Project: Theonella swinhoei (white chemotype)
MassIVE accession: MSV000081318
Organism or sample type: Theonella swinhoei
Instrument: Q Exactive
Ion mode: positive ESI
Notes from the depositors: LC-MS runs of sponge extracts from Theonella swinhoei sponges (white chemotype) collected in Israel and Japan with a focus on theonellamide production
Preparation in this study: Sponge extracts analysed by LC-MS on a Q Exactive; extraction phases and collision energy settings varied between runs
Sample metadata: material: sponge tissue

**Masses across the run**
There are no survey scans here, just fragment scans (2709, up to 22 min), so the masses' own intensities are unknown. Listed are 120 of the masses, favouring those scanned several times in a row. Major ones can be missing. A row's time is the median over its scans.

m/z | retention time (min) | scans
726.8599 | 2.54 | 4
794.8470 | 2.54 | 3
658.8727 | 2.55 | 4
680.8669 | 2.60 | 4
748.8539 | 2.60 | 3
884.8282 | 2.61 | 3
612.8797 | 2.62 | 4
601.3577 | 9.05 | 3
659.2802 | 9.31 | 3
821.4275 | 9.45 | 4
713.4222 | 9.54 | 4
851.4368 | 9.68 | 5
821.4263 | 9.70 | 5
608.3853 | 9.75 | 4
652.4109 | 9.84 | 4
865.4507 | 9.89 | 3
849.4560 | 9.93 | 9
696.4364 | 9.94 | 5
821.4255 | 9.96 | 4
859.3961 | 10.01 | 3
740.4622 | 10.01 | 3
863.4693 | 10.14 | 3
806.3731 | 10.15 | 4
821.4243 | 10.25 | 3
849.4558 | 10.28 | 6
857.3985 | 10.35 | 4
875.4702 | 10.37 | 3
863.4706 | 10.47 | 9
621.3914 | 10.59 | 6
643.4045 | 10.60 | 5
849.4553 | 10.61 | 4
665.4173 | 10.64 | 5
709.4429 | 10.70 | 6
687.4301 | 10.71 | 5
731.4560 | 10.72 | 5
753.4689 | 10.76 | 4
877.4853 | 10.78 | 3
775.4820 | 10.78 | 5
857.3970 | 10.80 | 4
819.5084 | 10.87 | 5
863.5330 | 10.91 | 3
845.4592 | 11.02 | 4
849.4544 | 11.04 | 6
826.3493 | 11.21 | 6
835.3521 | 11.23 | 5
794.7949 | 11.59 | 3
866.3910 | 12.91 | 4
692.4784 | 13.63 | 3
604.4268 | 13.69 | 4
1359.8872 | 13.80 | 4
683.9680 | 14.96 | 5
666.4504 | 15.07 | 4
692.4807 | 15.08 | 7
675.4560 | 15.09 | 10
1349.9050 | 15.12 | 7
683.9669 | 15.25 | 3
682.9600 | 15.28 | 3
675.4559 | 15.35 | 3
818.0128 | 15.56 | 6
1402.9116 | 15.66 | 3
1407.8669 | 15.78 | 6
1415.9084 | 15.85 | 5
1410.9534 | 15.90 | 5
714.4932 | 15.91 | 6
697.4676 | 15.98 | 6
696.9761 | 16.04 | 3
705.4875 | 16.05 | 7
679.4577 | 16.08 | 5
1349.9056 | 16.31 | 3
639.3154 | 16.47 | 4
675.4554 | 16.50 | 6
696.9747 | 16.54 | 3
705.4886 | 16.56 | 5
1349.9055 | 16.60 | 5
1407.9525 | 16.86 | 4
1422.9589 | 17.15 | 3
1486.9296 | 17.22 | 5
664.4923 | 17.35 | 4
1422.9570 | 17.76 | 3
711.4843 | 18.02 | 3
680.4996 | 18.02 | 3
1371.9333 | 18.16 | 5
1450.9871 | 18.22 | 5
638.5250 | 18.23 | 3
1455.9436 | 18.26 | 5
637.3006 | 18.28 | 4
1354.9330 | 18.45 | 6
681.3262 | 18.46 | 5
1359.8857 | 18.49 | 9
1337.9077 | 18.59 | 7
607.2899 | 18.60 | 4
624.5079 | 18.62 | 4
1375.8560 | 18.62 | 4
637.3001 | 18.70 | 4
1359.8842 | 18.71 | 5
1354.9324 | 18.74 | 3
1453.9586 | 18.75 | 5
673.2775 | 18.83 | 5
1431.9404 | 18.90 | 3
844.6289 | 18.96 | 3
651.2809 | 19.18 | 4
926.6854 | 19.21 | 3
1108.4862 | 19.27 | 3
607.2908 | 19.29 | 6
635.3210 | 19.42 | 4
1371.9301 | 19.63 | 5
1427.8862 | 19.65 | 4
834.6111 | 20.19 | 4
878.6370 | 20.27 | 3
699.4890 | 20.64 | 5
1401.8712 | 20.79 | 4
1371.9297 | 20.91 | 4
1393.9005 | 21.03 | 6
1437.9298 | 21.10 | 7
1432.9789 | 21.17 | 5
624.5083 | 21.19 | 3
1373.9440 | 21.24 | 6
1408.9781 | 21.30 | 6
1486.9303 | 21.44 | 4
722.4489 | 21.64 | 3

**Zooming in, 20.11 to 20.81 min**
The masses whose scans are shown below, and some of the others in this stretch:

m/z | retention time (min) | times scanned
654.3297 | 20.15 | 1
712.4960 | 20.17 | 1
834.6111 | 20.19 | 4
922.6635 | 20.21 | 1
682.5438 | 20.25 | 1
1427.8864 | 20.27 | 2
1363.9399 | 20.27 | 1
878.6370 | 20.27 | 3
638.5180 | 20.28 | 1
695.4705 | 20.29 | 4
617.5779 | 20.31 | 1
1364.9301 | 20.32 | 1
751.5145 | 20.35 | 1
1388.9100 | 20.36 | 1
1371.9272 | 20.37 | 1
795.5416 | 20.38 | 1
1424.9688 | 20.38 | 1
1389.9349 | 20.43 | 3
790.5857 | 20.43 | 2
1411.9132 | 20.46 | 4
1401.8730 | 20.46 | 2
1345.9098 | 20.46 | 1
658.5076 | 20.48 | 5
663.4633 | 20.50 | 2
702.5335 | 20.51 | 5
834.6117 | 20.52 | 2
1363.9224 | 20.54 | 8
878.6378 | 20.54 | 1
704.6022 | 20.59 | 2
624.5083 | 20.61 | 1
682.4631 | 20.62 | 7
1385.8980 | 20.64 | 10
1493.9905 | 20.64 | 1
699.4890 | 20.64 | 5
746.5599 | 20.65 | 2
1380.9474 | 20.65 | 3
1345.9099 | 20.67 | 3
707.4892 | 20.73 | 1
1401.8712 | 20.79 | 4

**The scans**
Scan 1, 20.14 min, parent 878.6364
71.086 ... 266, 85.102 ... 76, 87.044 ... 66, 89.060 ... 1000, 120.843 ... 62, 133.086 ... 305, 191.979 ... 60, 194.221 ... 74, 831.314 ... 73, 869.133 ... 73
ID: Tentatively CCCCCCCCCCCCCOCCOCCOCCOCCOCCOCCOCCOCCOCCOCCOCCOCCOCCOCCOCCO or a related isomer (C43H88O16, [M+NH4]+). (p = 0.50).
Assigned peaks:
- 191.979 C4H2NO8+
- 133.086 C6H13O3+
- 89.060 C4H9O2+
- 87.044 C4H7O2+
- 85.102 C6H13+
- 71.086 C5H11+
Ranked candidates for C43H88O16 [M+NH4]+:
- CCCCCCCCCCCCCOCCOCCOCCOCCOCCOCCOCCOCCOCCOCCOCCOCCOCCOCCOCCO (27%)
- CC(C)CCCCCCCCCCOCCOCCOCCOCCOCCOCCOCCOCCOCCOCCOCCOCCOCCOCCOCCO (7%)
- none of these (66%)

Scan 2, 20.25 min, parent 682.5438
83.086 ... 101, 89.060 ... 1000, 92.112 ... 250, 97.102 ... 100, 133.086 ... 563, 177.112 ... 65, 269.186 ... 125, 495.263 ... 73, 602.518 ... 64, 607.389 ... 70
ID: Tentatively CCCCCCCCC=CCCCCCCCCOCCOCCOCCOCCOCCOCCOCCOCCOCCO or a related isomer (C36H72O10, [M+NH4]+). (p = 0.54). Class: Organooxygen compounds.
Assigned peaks:
- 97.102 C7H13+
- 83.086 C6H11+

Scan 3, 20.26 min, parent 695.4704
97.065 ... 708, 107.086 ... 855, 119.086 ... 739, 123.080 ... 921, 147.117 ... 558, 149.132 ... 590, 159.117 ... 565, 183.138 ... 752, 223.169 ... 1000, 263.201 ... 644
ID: Fragments with one fitting formula: 119.086 C9H11+, 107.086 C8H11+, 97.065 C6H9O+.

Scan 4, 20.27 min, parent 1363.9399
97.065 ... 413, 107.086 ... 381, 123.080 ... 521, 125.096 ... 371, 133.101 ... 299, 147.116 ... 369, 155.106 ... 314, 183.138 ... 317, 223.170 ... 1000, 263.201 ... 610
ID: Fragments with one fitting formula: 107.086 C8H11+, 97.065 C6H9O+.

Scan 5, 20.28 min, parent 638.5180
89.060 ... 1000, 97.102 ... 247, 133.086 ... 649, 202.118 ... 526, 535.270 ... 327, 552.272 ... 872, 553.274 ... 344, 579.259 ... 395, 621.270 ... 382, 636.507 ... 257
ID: Fragments with one fitting formula: 97.102 C7H13+, 89.060 C4H9O2+. Possible markers: 89.060 (polyethylene glycol unit).

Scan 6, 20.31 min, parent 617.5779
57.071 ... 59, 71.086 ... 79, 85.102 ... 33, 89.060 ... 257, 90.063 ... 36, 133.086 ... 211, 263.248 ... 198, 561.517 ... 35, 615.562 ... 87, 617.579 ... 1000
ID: Neutral losses: C4H8 to 561.517. Fragments with one fitting formula: 89.060 C4H9O2+, 85.102 C6H13+, 71.086 C5H11+, 57.071 C4H9+. Possible markers: 89.060 (polyethylene glycol unit).

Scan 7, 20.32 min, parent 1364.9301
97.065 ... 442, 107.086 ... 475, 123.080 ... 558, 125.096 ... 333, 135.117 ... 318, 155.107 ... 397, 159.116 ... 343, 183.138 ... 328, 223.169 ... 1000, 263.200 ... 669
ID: Tentative composition C76H131O20+. The selected precursor is its M+1 isotope peak. (p = 0.73)

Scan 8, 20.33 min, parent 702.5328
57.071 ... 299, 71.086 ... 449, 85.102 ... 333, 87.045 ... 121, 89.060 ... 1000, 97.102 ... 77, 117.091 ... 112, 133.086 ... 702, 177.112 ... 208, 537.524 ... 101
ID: Ion C35H76NO12+, likely [M+NH4]+ of C35H72O12; structure open. (p = 0.95).
Assigned peaks:
- 177.112 C8H17O4+
- 133.086 C6H13O3+
- 117.091 C6H13O2+
- 97.102 C7H13+
- 89.060 C4H9O2+
- 87.045 C4H7O2+
- 85.102 C6H13+
- 71.086 C5H11+
- 57.071 C4H9+

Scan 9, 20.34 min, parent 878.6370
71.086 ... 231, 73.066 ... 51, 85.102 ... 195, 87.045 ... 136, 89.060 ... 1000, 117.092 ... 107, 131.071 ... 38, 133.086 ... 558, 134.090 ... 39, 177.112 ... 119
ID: Tentatively CCCCCCCCCCCCCOCCOCCOCCOCCOCCOCCOCCOCCOCCOCCOCCOCCOCCOCCOCCO or a related isomer (C43H88O16, [M+NH4]+). (p = 0.51).
Assigned peaks:
- 177.112 C8H17O4+
- 133.086 C6H13O3+
- 117.092 C6H13O2+
- 89.060 C4H9O2+
- 87.045 C4H7O2+
- 85.102 C6H13+
- 73.066 C4H9O+
- 71.086 C5H11+
Ranked candidates for C43H88O16 [M+NH4]+:
- CCCCCCCCCCCCCOCCOCCOCCOCCOCCOCCOCCOCCOCCOCCOCCOCCOCCOCCOCCO (28%)
- CC(C)CCCCCCCCCCOCCOCCOCCOCCOCCOCCOCCOCCOCCOCCOCCOCCOCCOCCOCCO (7%)
- none of these (65%)

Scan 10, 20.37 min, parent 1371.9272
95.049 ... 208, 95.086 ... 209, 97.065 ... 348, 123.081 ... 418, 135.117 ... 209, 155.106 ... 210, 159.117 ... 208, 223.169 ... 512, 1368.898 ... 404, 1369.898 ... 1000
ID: Tentative composition C78H131O19+. Another ion of the same compound would help confirm this. (p = 0.79).
Assigned peaks:
- 159.117 C12H15+
- 155.106 C9H15O2+
- 135.117 C10H15+
- 123.081 C8H11O+
- 97.065 C6H9O+
- 95.086 C7H11+
- 95.049 C6H7O+

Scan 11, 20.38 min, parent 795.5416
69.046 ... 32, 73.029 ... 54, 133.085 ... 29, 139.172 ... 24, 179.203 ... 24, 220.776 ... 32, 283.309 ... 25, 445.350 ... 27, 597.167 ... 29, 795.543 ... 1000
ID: Tentative composition C39H80NaO14+. Another ion of the same compound would help confirm this.

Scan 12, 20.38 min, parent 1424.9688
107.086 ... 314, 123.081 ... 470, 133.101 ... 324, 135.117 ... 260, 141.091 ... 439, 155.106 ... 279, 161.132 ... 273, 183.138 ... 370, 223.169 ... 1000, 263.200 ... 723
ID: Tentative composition C78H138NO21+. Another ion of the same compound would help confirm this. (p = 0.69).
Assigned peaks:
- 183.138 C11H19O2+
- 161.132 C12H17+
- 155.106 C9H15O2+
- 141.091 C8H13O2+
- 135.117 C10H15+
- 133.101 C10H13+
- 123.081 C8H11O+
- 107.086 C8H11+

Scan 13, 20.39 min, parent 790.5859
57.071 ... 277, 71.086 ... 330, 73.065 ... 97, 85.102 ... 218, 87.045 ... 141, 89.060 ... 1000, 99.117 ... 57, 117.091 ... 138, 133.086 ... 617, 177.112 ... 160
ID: Ion C39H84NO14+, likely [M+NH4]+ of C39H80O14; structure open. (p = 0.90).
Assigned peaks:
- 177.112 C8H17O4+
- 133.086 C6H13O3+
- 117.091 C6H13O2+
- 99.117 C7H15+
- 89.060 C4H9O2+
- 87.045 C4H7O2+
- 85.102 C6H13+
- 73.065 C4H9O+
- 71.086 C5H11+
- 57.071 C4H9+
Ranked candidates for C39H80O14 [M+NH4]+:
- CCCCCCCCCCCCCOCCOCCOCCOCCOCCOCCOCCOCCOCCOCCOCCOCCOCCO (26%)
- CC(C)CCCCCCCCCCOCCOCCOCCOCCOCCOCCOCCOCCOCCOCCOCCOCCOCCO (5%)
- none of these (69%)

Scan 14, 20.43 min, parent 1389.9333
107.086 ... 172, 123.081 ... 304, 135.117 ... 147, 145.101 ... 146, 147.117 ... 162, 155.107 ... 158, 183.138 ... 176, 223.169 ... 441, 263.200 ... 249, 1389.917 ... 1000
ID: Tentative composition C78H133O20+. (p = 0.81).
Assigned peaks:
- 183.138 C11H19O2+
- 155.107 C9H15O2+
- 147.117 C11H15+
- 145.101 C11H13+
- 135.117 C10H15+
- 123.081 C8H11O+
- 107.086 C8H11+

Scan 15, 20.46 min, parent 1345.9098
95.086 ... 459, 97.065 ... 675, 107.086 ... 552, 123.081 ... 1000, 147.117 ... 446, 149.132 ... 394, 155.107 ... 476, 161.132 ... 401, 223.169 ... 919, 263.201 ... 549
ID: Tentative composition C76H129O19+. (p = 0.53).
Assigned peaks:
- 263.201 C17H27O2+
- 223.169 C14H23O2+
- 161.132 C12H17+
- 155.107 C9H15O2+
- 149.132 C11H17+
- 147.117 C11H15+
- 123.081 C8H11O+
- 107.086 C8H11+
- 97.065 C6H9O+
- 95.086 C7H11+

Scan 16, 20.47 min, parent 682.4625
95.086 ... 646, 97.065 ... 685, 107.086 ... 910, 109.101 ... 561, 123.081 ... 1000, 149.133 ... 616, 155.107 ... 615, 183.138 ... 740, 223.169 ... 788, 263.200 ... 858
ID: Fragments with one fitting formula: 149.133 C11H17+, 109.101 C8H13+, 107.086 C8H11+, 97.065 C6H9O+, 95.086 C7H11+.

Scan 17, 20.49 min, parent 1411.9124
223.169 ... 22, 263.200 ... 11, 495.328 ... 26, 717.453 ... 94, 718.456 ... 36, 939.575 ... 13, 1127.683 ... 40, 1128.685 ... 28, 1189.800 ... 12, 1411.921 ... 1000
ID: Tentative composition C78H132NaO20+.

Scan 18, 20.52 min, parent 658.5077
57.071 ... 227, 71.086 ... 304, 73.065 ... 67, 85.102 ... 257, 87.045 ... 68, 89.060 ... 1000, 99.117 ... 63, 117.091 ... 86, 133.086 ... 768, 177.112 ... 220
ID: Tentatively C13-Alcohol-10-ethoxylate, CCCCCCCCCCCCCOCCOCCOCCOCCOCCOCCOCCOCCOCCOCCO or a related isomer (C33H68O11, [M+NH4]+). (p = 0.52). Class: Organooxygen compounds.
Assigned peaks:
- 177.112 C8H17O4+
- 133.086 C6H13O3+
- 117.091 C6H13O2+
- 99.117 C7H15+
- 89.060 C4H9O2+
- 87.045 C4H7O2+
- 85.102 C6H13+
- 73.065 C4H9O+
- 71.086 C5H11+
- 57.071 C4H9+
Ranked candidates for C33H68O11 [M+NH4]+:
- C13-Alcohol-10-ethoxylate, CCCCCCCCCCCCCOCCOCCOCCOCCOCCOCCOCCOCCOCCOCCO (38%)
- CC(C)CCCCCCCCCCOCCOCCOCCOCCOCCOCCOCCOCCOCCOCCO (4%)
- none of these (58%)

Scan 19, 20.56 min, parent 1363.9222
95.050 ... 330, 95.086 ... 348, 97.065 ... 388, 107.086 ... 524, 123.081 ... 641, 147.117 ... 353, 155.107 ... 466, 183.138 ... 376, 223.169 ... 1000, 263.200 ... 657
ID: Tentative composition C76H131O20+. (p = 0.75).
Assigned peaks:
- 183.138 C11H19O2+
- 155.107 C9H15O2+
- 147.117 C11H15+
- 123.081 C8H11O+
- 107.086 C8H11+
- 97.065 C6H9O+
- 95.086 C7H11+
- 95.050 C6H7O+

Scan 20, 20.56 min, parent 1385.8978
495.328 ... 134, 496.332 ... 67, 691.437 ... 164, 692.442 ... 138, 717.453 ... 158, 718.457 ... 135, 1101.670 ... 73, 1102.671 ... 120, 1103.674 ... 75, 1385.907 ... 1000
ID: Ion C76H130NaO20+, likely [M+Na]+ of C76H130O20; structure open.

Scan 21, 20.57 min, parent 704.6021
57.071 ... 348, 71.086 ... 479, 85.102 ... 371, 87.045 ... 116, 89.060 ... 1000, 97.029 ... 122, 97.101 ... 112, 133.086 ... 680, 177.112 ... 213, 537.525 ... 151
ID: Ion C40H82NO8+, likely [M+NH4]+ of C40H78O8; structure open. (p = 0.78).
Assigned peaks:
- 537.525 C35H69O3+
- 97.101 C7H13+
- 97.029 C5H5O2+
- 87.045 C4H7O2+
- 85.102 C6H13+
- 71.086 C5H11+
- 57.071 C4H9+

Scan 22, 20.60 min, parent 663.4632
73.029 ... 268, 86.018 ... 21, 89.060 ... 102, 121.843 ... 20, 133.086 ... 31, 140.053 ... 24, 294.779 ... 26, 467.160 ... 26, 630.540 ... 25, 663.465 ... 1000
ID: Tentatively C13-Alcohol-10-ethoxylate, CCCCCCCCCCCCCOCCOCCOCCOCCOCCOCCOCCOCCOCCOCCO or a related isomer (C33H68O11, [M+Na]+). Another ion of the same compound would help confirm this. (p = 0.52).
Assigned peaks:
- 663.465 C33H68NaO11+ precursor
- 133.086 C6H13O3+
- 89.060 C4H9O2+
- 73.029 C3H5O2+

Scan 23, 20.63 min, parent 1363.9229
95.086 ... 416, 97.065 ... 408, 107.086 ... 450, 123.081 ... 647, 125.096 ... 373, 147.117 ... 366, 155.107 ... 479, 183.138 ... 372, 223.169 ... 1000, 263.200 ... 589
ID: Tentative composition C76H131O20+. (p = 0.75).
Assigned peaks:
- 183.138 C11H19O2+
- 155.107 C9H15O2+
- 147.117 C11H15+
- 125.096 C8H13O+
- 123.081 C8H11O+
- 107.086 C8H11+
- 97.065 C6H9O+
- 95.086 C7H11+

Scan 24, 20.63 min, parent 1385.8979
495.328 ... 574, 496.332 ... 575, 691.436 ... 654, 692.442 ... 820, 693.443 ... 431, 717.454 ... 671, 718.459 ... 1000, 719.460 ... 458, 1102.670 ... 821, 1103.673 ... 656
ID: Tentative composition C76H130NaO20+.

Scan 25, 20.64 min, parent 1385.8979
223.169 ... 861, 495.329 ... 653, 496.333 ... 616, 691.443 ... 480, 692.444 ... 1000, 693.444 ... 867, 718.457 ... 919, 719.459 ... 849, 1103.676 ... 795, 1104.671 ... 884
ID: Tentative composition C76H130NaO20+. This scan alone may not settle the call. (p = 0.74).
Assigned peaks:
- 496.333 C33H45NaO2+•
- 223.169 C12H24NaO2+
Ranked candidates for C76H130O20 [M+Na]+:
- hurghadolide A, COC1CC(C)OC(CCC(C)C(O)C(C)C2OC(=O)C=CC(C)=CCC(O)CC3C=CCC(CC(OC)C(C)C(O)CC(O)C(C)C(C(C)C(O)C(C)CCC4CC(OC)CC(C)O4)OC(=O)C(C)=CCC(O)CC4C=CCC(CC(OC)C(C)C(O)CC(O)C2C)O4)O3)C1 (22%)
- none of these (78%)

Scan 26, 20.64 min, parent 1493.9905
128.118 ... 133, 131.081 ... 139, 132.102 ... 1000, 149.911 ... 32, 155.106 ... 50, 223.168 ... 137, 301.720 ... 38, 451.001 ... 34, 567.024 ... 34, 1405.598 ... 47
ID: Fragments with one fitting formula: 131.081 C5H11N2O2+, 128.118 C6H14N3+.

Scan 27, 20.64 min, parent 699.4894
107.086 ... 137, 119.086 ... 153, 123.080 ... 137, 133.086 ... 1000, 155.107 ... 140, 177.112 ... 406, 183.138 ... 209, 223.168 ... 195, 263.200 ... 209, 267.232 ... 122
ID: Fragments with one fitting formula: 119.086 C9H11+, 107.086 C8H11+.

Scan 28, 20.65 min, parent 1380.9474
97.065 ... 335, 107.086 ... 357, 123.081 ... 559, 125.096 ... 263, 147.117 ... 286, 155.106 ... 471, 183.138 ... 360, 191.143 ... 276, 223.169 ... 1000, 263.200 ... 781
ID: Tentative composition C76H134NO20+. (p = 0.78).
Assigned peaks:
- 155.106 C9H15O2+
- 147.117 C11H15+
- 125.096 C8H13O+
- 123.081 C8H11O+
- 107.086 C8H11+
- 97.065 C6H9O+

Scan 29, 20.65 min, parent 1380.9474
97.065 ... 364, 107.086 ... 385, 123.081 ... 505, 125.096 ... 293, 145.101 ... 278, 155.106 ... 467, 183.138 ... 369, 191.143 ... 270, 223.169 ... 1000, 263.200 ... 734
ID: Tentative composition C76H134NO20+. (p = 0.78).
Assigned peaks:
- 183.138 C11H19O2+
- 155.106 C9H15O2+
- 145.101 C11H13+
- 125.096 C8H13O+
- 123.081 C8H11O+
- 107.086 C8H11+
- 97.065 C6H9O+

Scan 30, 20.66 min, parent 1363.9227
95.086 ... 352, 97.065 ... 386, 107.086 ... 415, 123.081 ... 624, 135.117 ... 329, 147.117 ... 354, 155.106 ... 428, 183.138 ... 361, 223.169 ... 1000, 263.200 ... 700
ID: Tentative composition C76H131O20+. (p = 0.75).
Assigned peaks:
- 183.138 C11H19O2+
- 155.106 C9H15O2+
- 147.117 C11H15+
- 135.117 C10H15+
- 123.081 C8H11O+
- 107.086 C8H11+
- 97.065 C6H9O+
- 95.086 C7H11+

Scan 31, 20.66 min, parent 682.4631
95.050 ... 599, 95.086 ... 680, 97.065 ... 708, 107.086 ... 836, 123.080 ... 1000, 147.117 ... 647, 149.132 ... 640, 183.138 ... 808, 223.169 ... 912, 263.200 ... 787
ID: Fragments with one fitting formula: 107.086 C8H11+, 97.065 C6H9O+, 95.086 C7H11+, 95.050 C6H7O+.

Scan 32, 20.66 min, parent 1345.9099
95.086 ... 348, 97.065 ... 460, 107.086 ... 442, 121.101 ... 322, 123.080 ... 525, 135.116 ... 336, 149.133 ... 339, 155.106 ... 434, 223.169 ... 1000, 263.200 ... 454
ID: Tentative composition C76H129O19+. (p = 0.53).
Assigned peaks:
- 149.133 C11H17+
- 135.116 C10H15+
- 123.080 C8H11O+
- 121.101 C9H13+
- 107.086 C8H11+
- 97.065 C6H9O+
- 95.086 C7H11+

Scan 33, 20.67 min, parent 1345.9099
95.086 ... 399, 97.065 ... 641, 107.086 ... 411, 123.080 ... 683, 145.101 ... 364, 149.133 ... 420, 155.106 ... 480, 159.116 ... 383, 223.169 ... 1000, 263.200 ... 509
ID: Tentative composition C76H129O19+. (p = 0.53).
Assigned peaks:
- 155.106 C9H15O2+
- 149.133 C11H17+
- 145.101 C11H13+
- 123.080 C8H11O+
- 107.086 C8H11+
- 97.065 C6H9O+
- 95.086 C7H11+

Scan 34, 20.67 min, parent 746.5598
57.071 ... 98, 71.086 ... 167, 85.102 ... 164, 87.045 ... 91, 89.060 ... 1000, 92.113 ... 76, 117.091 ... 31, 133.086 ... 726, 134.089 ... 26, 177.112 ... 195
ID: Ion C37H80NO13+, likely [M+NH4]+ of C37H76O13; structure open. (p = 0.86).
Assigned peaks:
- 133.086 C6H13O3+
- 89.060 C4H9O2+
- 87.045 C4H7O2+
- 85.102 C6H13+
- 71.086 C5H11+
- 57.071 C4H9+
Ranked candidates for C37H76O13 [M+NH4]+:
- CCCCCCCCCCCCCOCCOCCOCCOCCOCCOCCOCCOCCOCCOCCOCCOCCO (46%)
- CC(C)CCCCCCCCCCOCCOCCOCCOCCOCCOCCOCCOCCOCCOCCOCCOCCO (4%)
- none of these (50%)

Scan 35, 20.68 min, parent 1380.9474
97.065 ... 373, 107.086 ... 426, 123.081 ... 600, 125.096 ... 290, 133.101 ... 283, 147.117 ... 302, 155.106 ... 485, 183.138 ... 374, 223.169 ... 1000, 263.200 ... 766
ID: Tentative composition C76H134NO20+. (p = 0.78).
Assigned peaks:
- 183.138 C11H19O2+
- 155.106 C9H15O2+
- 147.117 C11H15+
- 133.101 C10H13+
- 125.096 C8H13O+
- 123.081 C8H11O+
- 107.086 C8H11+
- 97.065 C6H9O+

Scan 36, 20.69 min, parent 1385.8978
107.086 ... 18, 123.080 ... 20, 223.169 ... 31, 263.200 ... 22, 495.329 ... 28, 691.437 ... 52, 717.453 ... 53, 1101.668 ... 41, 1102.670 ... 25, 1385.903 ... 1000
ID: Ion C76H130NaO20+, likely [M+Na]+ of C76H130O20; structure open. Another ion of the same compound would help confirm this. (p = 0.72).
Assigned peaks:
- 1385.903 C76H130NaO20+ precursor
- 495.329 C35H43O2+
- 263.200 C17H27O2+
- 123.080 C8H11O+
- 107.086 C8H11+

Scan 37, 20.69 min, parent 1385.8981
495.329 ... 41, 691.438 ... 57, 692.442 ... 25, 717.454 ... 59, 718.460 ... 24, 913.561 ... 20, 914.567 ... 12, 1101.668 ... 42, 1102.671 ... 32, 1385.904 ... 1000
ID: Ion C76H130NaO20+, likely [M+Na]+ of C76H130O20; structure open.

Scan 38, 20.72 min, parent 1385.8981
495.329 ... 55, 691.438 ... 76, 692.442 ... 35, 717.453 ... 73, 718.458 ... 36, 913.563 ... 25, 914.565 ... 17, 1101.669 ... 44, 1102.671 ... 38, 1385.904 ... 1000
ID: Ion C76H130NaO20+, likely [M+Na]+ of C76H130O20; structure open.

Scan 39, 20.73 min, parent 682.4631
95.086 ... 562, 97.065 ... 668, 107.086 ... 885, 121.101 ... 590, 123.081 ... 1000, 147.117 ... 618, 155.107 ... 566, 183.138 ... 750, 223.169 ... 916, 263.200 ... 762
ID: Formula candidates: C36H64N3O9+ 0.51. Assuming C36H64N3O9+: assigned product ions: 183.138 C11H19O2+, 155.107 C9H15O2+, 147.117 C11H15+, 123.081 C8H11O+, 121.101 C9H13+, 107.086 C8H11+, 97.065 C6H9O+, 95.086 C7H11+.

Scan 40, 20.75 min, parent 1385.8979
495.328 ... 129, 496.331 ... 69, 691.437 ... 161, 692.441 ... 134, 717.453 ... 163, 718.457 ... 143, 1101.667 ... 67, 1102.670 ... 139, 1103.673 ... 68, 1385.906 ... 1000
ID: Ion C76H130NaO20+, likely [M+Na]+ of C76H130O20; structure open.

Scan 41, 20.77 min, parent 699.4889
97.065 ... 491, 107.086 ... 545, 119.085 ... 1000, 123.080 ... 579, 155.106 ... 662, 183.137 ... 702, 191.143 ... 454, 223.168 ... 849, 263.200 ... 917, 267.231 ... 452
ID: Fragments with one fitting formula: 119.085 C9H11+, 107.086 C8H11+, 97.065 C6H9O+.

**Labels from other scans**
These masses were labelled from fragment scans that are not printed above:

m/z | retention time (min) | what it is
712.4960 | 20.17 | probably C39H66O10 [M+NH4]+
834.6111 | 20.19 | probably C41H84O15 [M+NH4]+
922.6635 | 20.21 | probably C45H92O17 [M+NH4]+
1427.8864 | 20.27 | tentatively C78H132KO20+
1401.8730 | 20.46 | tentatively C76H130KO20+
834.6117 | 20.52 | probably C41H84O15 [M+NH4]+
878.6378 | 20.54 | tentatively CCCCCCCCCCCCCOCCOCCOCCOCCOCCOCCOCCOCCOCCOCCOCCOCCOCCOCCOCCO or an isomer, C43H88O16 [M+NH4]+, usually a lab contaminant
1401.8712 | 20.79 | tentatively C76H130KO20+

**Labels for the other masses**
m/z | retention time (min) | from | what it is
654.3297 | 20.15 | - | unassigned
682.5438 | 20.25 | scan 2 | tentatively CCCCCCCCC=CCCCCCCCCOCCOCCOCCOCCOCCOCCOCCOCCOCCO or an isomer, C36H72O10 [M+NH4]+, usually a lab contaminant
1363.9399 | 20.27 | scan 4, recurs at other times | unassigned (perhaps background, or a peak's tail)
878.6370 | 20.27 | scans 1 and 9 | tentatively CCCCCCCCCCCCCOCCOCCOCCOCCOCCOCCOCCOCCOCCOCCOCCOCCOCCOCCOCCO or an isomer, C43H88O16 [M+NH4]+, usually a lab contaminant
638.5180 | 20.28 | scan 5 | unassigned
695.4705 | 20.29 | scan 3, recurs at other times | unassigned (perhaps background, or a peak's tail)
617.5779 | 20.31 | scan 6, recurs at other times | unassigned (perhaps background, or a peak's tail)
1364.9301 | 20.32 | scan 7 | perhaps an isotope peak of C76H131O20+
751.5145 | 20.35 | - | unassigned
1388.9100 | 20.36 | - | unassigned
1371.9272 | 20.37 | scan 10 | tentatively C78H131O19+
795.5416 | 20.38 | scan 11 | tentatively C39H80NaO14+
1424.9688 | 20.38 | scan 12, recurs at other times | tentatively C78H138NO21+ (perhaps background, or a peak's tail)
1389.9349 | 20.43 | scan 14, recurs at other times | tentatively C78H133O20+ (perhaps background, or a peak's tail)
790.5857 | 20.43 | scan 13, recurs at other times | probably C39H80O14 [M+NH4]+ (perhaps background, or a peak's tail)
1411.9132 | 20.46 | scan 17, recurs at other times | tentatively C78H132NaO20+ (perhaps background, or a peak's tail)
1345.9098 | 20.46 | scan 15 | tentatively C76H129O19+
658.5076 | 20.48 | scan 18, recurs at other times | tentatively C13-Alcohol-10-ethoxylate or an isomer, C33H68O11 [M+NH4]+, usually a lab contaminant (perhaps background, or a peak's tail)
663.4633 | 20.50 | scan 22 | tentatively C13-Alcohol-10-ethoxylate or an isomer, C33H68O11 [M+Na]+, usually a lab contaminant
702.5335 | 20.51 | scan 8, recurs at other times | probably C35H72O12 [M+NH4]+ (perhaps background, or a peak's tail)
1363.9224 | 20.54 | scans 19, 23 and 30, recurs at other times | tentatively C76H131O20+ (perhaps background, or a peak's tail)
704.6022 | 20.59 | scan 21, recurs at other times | probably C40H78O8 [M+NH4]+ (perhaps background, or a peak's tail)
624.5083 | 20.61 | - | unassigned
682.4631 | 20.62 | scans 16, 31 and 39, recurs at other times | unassigned (perhaps background, or a peak's tail)
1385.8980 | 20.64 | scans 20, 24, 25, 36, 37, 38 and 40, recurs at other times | probably C76H130O20 [M+Na]+ (perhaps background, or a peak's tail)
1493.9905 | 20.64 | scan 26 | unassigned
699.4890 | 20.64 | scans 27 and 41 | unassigned
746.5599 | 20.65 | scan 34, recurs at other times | probably C37H76O13 [M+NH4]+ (perhaps background, or a peak's tail)
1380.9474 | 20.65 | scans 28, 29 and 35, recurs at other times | tentatively C76H134NO20+ (perhaps background, or a peak's tail)
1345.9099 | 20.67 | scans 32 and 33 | tentatively C76H129O19+
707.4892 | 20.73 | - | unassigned